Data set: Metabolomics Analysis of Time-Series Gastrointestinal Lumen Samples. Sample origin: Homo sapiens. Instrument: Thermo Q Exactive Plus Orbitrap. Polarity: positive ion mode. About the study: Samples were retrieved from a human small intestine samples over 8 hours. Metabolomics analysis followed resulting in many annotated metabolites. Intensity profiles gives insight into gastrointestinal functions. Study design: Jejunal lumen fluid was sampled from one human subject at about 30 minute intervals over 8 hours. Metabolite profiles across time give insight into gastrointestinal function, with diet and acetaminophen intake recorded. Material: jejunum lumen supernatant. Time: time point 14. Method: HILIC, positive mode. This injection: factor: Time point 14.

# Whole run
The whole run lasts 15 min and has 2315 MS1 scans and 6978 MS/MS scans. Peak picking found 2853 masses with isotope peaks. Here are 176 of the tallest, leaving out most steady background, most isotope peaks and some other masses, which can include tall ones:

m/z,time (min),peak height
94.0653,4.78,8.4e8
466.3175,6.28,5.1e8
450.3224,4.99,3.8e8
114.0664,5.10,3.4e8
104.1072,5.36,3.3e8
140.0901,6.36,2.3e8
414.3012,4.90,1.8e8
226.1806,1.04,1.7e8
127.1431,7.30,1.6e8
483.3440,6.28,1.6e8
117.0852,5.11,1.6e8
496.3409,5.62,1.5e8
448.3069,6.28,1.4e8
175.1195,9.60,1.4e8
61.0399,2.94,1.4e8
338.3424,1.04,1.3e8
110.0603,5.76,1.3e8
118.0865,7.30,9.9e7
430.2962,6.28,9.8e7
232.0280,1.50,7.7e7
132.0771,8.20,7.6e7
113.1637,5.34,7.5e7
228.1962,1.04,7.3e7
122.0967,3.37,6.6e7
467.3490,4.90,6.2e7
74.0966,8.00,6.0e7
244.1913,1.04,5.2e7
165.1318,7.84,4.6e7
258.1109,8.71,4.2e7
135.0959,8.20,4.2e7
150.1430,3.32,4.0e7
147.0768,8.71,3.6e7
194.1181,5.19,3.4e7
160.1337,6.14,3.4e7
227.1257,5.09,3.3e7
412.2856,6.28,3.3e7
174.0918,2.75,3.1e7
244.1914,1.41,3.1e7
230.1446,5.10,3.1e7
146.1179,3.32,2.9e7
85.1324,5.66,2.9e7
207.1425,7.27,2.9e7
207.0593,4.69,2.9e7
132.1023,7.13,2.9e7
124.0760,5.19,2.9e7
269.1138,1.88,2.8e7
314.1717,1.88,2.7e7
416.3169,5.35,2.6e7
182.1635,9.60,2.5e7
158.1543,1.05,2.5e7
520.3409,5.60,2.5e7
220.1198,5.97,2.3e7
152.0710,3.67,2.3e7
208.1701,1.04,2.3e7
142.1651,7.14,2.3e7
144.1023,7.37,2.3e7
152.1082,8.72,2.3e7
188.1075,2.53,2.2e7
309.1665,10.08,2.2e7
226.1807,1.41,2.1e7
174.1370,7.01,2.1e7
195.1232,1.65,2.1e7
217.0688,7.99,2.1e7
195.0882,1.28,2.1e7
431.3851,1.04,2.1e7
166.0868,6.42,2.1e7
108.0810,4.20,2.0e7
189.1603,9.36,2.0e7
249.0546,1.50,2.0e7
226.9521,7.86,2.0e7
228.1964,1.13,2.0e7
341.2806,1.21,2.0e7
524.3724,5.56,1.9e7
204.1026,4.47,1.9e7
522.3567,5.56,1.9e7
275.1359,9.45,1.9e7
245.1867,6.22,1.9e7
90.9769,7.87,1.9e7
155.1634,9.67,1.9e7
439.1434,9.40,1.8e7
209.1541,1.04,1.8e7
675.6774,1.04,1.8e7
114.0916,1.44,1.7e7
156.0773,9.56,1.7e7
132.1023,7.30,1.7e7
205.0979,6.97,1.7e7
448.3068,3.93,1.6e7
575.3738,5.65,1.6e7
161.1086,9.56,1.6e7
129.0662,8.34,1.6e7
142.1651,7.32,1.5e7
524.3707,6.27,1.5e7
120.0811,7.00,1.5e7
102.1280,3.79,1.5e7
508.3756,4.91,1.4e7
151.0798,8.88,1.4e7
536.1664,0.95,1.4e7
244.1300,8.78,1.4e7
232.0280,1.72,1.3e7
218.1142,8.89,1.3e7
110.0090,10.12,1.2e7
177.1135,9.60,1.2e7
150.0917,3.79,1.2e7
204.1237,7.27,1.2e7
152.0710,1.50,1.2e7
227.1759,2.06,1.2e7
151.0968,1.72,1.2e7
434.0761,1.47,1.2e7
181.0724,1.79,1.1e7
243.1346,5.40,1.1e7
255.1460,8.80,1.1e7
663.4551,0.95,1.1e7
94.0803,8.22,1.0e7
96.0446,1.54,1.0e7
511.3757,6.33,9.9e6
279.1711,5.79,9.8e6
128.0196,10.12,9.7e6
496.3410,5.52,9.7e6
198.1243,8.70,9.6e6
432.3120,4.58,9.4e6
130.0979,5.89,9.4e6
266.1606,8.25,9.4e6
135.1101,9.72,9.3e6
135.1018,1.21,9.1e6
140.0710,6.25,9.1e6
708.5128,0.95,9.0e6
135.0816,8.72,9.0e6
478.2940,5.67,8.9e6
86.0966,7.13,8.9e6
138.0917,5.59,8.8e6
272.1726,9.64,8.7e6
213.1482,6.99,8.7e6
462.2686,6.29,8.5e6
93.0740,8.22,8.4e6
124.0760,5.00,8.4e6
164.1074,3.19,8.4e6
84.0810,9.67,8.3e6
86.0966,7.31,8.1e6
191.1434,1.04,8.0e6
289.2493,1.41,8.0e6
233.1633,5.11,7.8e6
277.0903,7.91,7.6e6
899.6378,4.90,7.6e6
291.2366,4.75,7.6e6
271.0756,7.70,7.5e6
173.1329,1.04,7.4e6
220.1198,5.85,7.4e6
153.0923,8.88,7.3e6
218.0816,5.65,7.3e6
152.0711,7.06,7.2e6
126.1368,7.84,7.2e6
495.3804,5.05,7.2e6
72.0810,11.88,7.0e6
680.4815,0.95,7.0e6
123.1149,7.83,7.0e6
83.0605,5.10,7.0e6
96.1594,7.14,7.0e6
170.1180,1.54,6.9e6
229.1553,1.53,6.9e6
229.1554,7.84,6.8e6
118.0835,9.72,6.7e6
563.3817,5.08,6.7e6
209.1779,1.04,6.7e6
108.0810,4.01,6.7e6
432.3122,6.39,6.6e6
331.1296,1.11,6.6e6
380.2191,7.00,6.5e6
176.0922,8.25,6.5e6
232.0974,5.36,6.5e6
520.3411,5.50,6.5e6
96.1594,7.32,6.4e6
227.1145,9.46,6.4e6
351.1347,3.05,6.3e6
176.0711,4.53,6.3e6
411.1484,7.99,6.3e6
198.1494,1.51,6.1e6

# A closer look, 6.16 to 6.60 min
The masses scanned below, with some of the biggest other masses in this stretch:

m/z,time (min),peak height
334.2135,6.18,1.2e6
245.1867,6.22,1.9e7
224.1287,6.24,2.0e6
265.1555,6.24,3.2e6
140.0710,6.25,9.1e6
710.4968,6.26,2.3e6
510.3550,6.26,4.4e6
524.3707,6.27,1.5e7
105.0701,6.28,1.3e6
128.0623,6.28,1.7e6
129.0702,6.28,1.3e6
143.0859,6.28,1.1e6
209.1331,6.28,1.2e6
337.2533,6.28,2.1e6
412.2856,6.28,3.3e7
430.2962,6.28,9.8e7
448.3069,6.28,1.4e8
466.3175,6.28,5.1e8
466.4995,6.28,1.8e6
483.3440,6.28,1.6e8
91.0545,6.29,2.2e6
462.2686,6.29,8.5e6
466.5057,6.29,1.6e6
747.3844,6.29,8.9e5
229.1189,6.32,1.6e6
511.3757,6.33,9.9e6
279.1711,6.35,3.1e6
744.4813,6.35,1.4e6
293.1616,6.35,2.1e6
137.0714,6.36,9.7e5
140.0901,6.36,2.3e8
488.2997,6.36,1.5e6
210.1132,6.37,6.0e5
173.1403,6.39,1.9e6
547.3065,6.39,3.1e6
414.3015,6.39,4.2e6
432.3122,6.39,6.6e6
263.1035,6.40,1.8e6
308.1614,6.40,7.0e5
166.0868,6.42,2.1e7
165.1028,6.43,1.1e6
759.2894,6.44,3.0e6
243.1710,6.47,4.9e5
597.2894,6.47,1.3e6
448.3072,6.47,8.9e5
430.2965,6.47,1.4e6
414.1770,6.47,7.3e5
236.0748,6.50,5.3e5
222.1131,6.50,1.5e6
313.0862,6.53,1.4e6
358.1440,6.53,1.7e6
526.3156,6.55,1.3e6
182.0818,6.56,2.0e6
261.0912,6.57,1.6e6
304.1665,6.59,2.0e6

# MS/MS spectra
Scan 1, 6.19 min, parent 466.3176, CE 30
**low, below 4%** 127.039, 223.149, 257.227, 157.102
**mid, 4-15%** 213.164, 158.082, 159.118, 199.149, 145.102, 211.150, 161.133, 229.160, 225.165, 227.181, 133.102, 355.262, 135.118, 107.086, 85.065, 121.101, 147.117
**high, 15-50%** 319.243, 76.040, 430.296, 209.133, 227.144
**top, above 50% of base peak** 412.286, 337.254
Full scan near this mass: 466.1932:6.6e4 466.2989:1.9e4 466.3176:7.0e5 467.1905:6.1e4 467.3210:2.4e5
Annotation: C26H43NO6, seen as [M+H]+. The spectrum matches glycocholic acid, OC1CC2C(C(O)CC3CC(O)CCC32C)C2CCC(C(C)CCC(=O)NCC(=O)O)C12C (MSI level 2). (Steroids and steroid derivatives)

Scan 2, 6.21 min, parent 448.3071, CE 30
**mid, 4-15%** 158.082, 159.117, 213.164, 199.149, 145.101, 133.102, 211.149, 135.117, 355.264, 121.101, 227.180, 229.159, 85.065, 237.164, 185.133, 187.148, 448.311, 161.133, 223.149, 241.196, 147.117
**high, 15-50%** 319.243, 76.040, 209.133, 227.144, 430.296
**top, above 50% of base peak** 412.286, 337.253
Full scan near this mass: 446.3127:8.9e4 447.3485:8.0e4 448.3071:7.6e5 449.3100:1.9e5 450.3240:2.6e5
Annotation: Elutes with scan 1, and the two masses fit one molecule, C26H43NO6, as [M+H]+ there and [M+H-H2O]+ here. [M+H-H2O]+, C26H43NO6, CC(CCC(=O)NCC(=O)O)C1CCC2C3C(O)CC4CC(O)CCC4(C)C3CC(O)C12C, glycocholic acid [level 2]. Class: Lipids and lipid-like molecules / Steroids and steroid derivatives.

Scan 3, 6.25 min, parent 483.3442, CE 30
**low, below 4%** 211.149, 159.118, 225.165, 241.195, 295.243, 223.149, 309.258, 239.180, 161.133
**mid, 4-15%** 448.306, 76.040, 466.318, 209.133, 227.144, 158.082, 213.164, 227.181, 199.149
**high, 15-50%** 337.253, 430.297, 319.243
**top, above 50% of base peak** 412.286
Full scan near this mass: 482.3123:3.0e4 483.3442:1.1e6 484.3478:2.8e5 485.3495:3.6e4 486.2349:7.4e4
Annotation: Comes out with scan 1, and together they fit one molecule, C26H43NO6, as [M+H]+ there and [M+NH4]+ here. Tentative: glycocholic acid (C26H43NO6, [M+NH4]+), CC(CCC(=O)NCC(=O)O)C1CCC2C3C(O)CC4CC(O)CCC4(C)C3CC(O)C12C, or a close isomer. Class: Steroids and steroid derivatives.

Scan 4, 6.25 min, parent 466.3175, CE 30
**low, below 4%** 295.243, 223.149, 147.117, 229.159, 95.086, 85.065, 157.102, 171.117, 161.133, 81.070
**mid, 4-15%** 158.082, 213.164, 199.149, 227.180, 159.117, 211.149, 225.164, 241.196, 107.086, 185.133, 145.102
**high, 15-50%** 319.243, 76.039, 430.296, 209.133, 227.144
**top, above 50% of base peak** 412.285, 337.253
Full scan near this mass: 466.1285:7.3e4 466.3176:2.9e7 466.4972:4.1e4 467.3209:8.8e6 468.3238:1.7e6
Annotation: Fragments: 412.285 C26H38NO3+, 337.253 C24H33O+. glycocholic acid, C26H43NO6, [M+H]+, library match (level 2). SMILES CC(CCC(=O)NCC(=O)O)C1CCC2C3C(O)CC4CC(O)CCC4(C)C3CC(O)C12C. Class: Lipids and lipid-like molecules / Steroids and steroid derivatives.

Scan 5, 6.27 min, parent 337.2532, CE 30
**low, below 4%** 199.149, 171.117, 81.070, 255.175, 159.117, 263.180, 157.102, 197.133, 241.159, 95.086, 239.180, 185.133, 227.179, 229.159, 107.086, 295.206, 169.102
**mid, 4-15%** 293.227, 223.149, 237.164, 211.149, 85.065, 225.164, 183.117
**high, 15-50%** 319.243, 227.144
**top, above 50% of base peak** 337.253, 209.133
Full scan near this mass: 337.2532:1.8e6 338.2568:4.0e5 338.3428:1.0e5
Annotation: Elutes with scan 1, whose fragments include this mass, so it may be a piece broken off in the ion source. Going by this scan only: Best ion formula, uncertain: C24H33O+. Possibly formed in the source. (p = 0.84)

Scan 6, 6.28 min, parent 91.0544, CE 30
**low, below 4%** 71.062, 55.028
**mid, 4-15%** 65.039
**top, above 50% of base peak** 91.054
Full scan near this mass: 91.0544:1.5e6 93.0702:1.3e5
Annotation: Ion formula C7H7+; adduct and structure open. (p = 0.92)

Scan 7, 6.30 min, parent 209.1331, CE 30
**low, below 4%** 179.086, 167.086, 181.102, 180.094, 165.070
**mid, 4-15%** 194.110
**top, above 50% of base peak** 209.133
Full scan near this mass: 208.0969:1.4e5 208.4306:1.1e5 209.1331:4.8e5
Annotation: Appears at about the same time as scan 1, whose fragments include this mass, so it may be a piece formed before the scan. From this scan alone: Ion formula C16H17+; adduct and structure open. Possibly formed in the source. (p = 0.99)

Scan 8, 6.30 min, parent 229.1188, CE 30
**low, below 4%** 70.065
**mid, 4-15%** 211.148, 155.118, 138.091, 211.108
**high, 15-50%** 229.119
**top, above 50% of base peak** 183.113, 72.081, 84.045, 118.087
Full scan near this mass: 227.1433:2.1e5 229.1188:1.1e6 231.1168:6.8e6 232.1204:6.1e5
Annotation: Ion formula C10H17N2O4+; adduct and structure open. (p = 1.00). Likely class: Carboxylic acids and derivatives.
Ranked candidates for C10H16N2O4 [M+H]+:
Pyroglutamylvaline, CC(C)C(NC(=O)C1CCC(=O)N1)C(=O)O: 0.29
3-(3,6-dioxo-5-propan-2-ylpiperazin-2-yl)propanoic acid, CC(C)C1NC(=O)C(CCC(=O)O)NC1=O: 0.07
none of these: 0.64

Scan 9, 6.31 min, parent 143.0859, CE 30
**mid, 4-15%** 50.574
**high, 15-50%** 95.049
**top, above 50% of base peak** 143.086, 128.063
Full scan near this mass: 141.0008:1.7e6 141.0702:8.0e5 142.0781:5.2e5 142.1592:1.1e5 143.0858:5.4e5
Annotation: Ion formula C11H11+; adduct and structure open. (p = 0.97)

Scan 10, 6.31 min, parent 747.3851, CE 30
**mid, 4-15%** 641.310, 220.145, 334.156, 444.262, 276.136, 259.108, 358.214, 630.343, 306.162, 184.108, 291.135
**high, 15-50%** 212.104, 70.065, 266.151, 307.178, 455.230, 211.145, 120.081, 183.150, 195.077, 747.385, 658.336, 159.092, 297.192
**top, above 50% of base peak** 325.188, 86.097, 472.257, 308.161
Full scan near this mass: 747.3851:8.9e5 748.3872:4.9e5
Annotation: Likely formula C38H50N8O8 ([M+H]+, ion C38H51N8O8+). (p = 0.77)

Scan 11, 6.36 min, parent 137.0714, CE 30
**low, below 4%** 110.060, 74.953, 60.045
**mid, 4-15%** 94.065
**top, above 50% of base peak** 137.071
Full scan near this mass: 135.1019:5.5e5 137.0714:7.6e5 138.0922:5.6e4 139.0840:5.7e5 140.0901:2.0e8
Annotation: Ion formula C7H9N2O+; adduct and structure open. (p = 1.00)

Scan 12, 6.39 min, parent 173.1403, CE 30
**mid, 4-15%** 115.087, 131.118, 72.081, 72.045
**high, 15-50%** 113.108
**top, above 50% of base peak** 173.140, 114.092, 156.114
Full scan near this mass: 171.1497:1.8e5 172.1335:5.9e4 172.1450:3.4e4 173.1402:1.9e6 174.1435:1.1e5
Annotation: Acetylagmatine, C7H16N4O, [M+H]+, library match (level 2). SMILES CC(=O)NCCCCN=C(N)N

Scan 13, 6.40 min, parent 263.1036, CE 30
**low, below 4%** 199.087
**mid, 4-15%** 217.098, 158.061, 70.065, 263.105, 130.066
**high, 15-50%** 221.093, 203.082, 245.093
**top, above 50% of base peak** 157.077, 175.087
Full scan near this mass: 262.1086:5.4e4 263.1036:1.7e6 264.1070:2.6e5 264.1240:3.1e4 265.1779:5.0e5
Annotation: Ion formula C13H15N2O4+; adduct and structure open. (p = 1.00) Likely class: Indoles and derivatives.

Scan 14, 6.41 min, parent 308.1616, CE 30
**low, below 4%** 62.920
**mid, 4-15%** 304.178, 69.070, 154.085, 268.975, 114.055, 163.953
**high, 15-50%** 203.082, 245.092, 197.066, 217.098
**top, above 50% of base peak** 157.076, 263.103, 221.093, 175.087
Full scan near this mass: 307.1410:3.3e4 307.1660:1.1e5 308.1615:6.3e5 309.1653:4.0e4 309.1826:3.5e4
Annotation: Best formula C15H21N3O4 as [M+H]+; not identified further.

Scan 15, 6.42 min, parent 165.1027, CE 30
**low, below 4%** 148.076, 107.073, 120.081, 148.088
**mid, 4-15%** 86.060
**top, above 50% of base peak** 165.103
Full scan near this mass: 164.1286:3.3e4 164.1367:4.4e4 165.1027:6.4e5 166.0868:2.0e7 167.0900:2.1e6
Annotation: Ion formula C9H13N2O+; adduct and structure open. (p = 0.98)

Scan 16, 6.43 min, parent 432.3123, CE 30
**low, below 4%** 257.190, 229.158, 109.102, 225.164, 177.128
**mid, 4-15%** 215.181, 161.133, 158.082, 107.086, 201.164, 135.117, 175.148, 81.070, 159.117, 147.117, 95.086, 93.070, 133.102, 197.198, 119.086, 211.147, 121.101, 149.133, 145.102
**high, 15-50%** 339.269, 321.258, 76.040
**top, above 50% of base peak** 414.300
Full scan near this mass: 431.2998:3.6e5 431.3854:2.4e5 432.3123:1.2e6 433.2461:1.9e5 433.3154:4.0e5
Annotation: Neutral losses: H2O (water) to 414.300. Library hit: Glycoursodeoxycholic acid; C26H43NO5; [M+H-H2O]+; CC(CCC(=O)NCC(=O)O)C1CCC2C3C(O)CC4CC(O)CCC4(C)C3CCC12C. Isomers are not excluded. Compound class: Steroids and steroid derivatives.

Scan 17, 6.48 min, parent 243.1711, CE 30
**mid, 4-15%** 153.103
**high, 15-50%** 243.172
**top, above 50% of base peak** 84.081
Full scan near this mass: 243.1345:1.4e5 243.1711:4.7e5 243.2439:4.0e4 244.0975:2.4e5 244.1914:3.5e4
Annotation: Assigned ions: 153.103 C8H13N2O+, 84.081 C5H10N+. Likely formula C12H22N2O3 ([M+H]+, ion C12H23N2O3+). (p = 0.96) Likely class: Carboxylic acids and derivatives.

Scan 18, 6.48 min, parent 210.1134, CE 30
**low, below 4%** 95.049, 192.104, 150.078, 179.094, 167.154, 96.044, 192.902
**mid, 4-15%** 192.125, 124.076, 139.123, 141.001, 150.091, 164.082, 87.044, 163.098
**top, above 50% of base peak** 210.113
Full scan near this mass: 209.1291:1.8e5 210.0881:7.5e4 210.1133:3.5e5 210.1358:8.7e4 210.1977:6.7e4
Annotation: Precursor loses C2H4O2 to 150.091. Low-mass fragments fit 163.098 C8H11N4+, 150.091 C9H12NO+, 124.076 C7H10NO+, 95.049 C6H7O+, 87.044 C4H7O2+.

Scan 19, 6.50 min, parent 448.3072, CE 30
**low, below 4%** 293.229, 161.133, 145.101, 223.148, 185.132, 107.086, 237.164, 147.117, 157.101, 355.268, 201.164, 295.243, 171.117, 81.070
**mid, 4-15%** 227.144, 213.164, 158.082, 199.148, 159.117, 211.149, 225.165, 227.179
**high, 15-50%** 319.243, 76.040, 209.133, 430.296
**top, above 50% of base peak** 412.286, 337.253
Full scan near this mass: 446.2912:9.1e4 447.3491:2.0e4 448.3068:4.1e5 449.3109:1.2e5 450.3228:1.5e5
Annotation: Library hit: glycocholic acid; C26H43NO6; [M+H-H2O]+; CC(CCC(=O)NCC(=O)O)C1CCC2C3C(O)CC4CC(O)CCC4(C)C3CC(O)C12C. Compound class: Lipids and lipid-like molecules > Steroids and steroid derivatives.

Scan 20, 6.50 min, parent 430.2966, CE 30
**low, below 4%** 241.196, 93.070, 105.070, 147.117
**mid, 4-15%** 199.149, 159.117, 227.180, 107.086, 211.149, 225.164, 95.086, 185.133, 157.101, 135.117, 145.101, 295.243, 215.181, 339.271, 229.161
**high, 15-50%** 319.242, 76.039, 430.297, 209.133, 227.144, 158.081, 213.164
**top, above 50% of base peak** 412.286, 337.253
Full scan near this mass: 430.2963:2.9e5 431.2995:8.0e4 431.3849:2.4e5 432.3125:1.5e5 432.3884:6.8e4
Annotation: Ion formula C26H40NO4+; adduct and structure open. (p = 1.00) Likely class: Steroids and steroid derivatives.

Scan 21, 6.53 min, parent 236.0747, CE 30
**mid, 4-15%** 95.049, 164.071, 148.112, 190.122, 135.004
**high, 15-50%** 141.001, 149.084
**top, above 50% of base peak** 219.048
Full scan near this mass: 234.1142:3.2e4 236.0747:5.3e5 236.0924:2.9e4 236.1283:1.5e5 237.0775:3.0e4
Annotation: Assigned ions: 219.048 C12H11O2S+, 164.071 C9H10NO2+, 141.001 C6H5O2S+, 95.049 C6H7O+. Ion formula C12H14NO2S+; adduct and structure open. (p = 1.00) Likely class: Benzene and substituted derivatives.

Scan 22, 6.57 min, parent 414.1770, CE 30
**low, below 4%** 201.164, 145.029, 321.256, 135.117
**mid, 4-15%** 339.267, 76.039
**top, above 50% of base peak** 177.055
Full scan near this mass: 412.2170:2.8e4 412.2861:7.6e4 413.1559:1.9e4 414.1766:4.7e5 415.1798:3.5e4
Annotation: Best ion formula, uncertain: C19H28NO9+. (p = 0.79)

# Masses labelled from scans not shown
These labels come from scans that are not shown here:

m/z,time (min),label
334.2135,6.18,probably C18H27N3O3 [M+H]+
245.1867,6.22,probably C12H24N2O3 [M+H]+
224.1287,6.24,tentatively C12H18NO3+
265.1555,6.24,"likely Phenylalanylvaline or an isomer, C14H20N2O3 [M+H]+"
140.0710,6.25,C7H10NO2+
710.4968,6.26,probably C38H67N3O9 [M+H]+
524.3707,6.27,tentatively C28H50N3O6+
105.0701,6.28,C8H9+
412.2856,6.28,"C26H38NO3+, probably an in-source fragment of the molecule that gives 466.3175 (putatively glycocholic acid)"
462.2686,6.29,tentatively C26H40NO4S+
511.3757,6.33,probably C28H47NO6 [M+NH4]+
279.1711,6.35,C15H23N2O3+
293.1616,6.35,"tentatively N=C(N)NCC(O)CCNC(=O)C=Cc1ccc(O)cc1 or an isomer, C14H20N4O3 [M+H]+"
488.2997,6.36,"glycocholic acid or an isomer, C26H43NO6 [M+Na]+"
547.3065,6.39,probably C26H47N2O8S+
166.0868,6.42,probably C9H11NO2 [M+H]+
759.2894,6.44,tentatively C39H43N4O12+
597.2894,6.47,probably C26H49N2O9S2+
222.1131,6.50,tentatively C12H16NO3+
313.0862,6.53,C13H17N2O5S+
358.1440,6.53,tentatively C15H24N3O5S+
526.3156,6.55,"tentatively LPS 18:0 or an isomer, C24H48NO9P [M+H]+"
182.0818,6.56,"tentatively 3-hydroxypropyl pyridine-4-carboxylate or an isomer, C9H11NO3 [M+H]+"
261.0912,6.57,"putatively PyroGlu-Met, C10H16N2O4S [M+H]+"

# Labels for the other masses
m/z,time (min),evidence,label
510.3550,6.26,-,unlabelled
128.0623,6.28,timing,probably an in-source fragment of the molecule that gives 143.0859 (C11H11+)
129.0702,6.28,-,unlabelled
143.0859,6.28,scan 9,C11H11+
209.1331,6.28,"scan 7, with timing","C16H17+, probably an in-source fragment of the molecule that gives 466.3175 (putatively glycocholic acid)"
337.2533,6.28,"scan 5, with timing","C24H33O+, probably an in-source fragment of the molecule that gives 466.3175 (putatively glycocholic acid)"
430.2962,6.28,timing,probably [M+H-2H2O]+ of the molecule that gives 466.3175 (putatively glycocholic acid)
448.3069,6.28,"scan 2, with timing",probably [M+H-H2O]+ of the molecule that gives 466.3175 (putatively glycocholic acid)
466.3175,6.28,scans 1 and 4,"putatively glycocholic acid, C26H43NO6 [M+H]+"
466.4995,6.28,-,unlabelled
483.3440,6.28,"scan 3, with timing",probably [M+NH4]+ of the molecule that gives 466.3175 (putatively glycocholic acid)
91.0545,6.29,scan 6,C7H7+
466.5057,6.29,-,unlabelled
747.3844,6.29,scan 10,probably C38H50N8O8 [M+H]+
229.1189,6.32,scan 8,C10H17N2O4+
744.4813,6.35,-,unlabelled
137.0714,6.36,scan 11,C7H9N2O+
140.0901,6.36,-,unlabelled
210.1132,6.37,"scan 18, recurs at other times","unlabelled (perhaps background, or a peak's tail)"
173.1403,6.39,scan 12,"putatively Acetylagmatine, C7H16N4O [M+H]+"
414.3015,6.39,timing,probably [M+H-2H2O]+ of the molecule that gives 432.3122 (putatively Glycoursodeoxycholic acid)
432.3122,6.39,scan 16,"putatively Glycoursodeoxycholic acid, C26H43NO5 [M+H-H2O]+"
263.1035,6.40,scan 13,C13H15N2O4+
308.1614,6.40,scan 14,probably C15H21N3O4 [M+H]+
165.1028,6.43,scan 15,C9H13N2O+
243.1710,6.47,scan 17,probably C12H22N2O3 [M+H]+
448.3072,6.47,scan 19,"putatively glycocholic acid, C26H43NO6 [M+H-H2O]+"
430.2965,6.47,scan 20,C26H40NO4+
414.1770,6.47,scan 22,tentatively C19H28NO9+
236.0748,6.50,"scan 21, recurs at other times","C12H14NO2S+ (perhaps background, or a peak's tail)"
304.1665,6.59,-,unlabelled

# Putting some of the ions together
- At 6.28 min, 7 masses probably come from one molecule, putatively glycocholic acid (C26H43NO6): 466.3175 [M+H]+, 483.3440 [M+NH4]+, 448.3069 [M+H-H2O]+, 430.2962 [M+H-2H2O]+, 209.1331 fragment, 337.2533 fragment and 412.2856 fragment.
- At 6.39 min, 2 masses probably come from one molecule, putatively Glycoursodeoxycholic acid (C26H43NO5): 432.3122 [M+H-H2O]+ and 414.3015 [M+H-2H2O]+.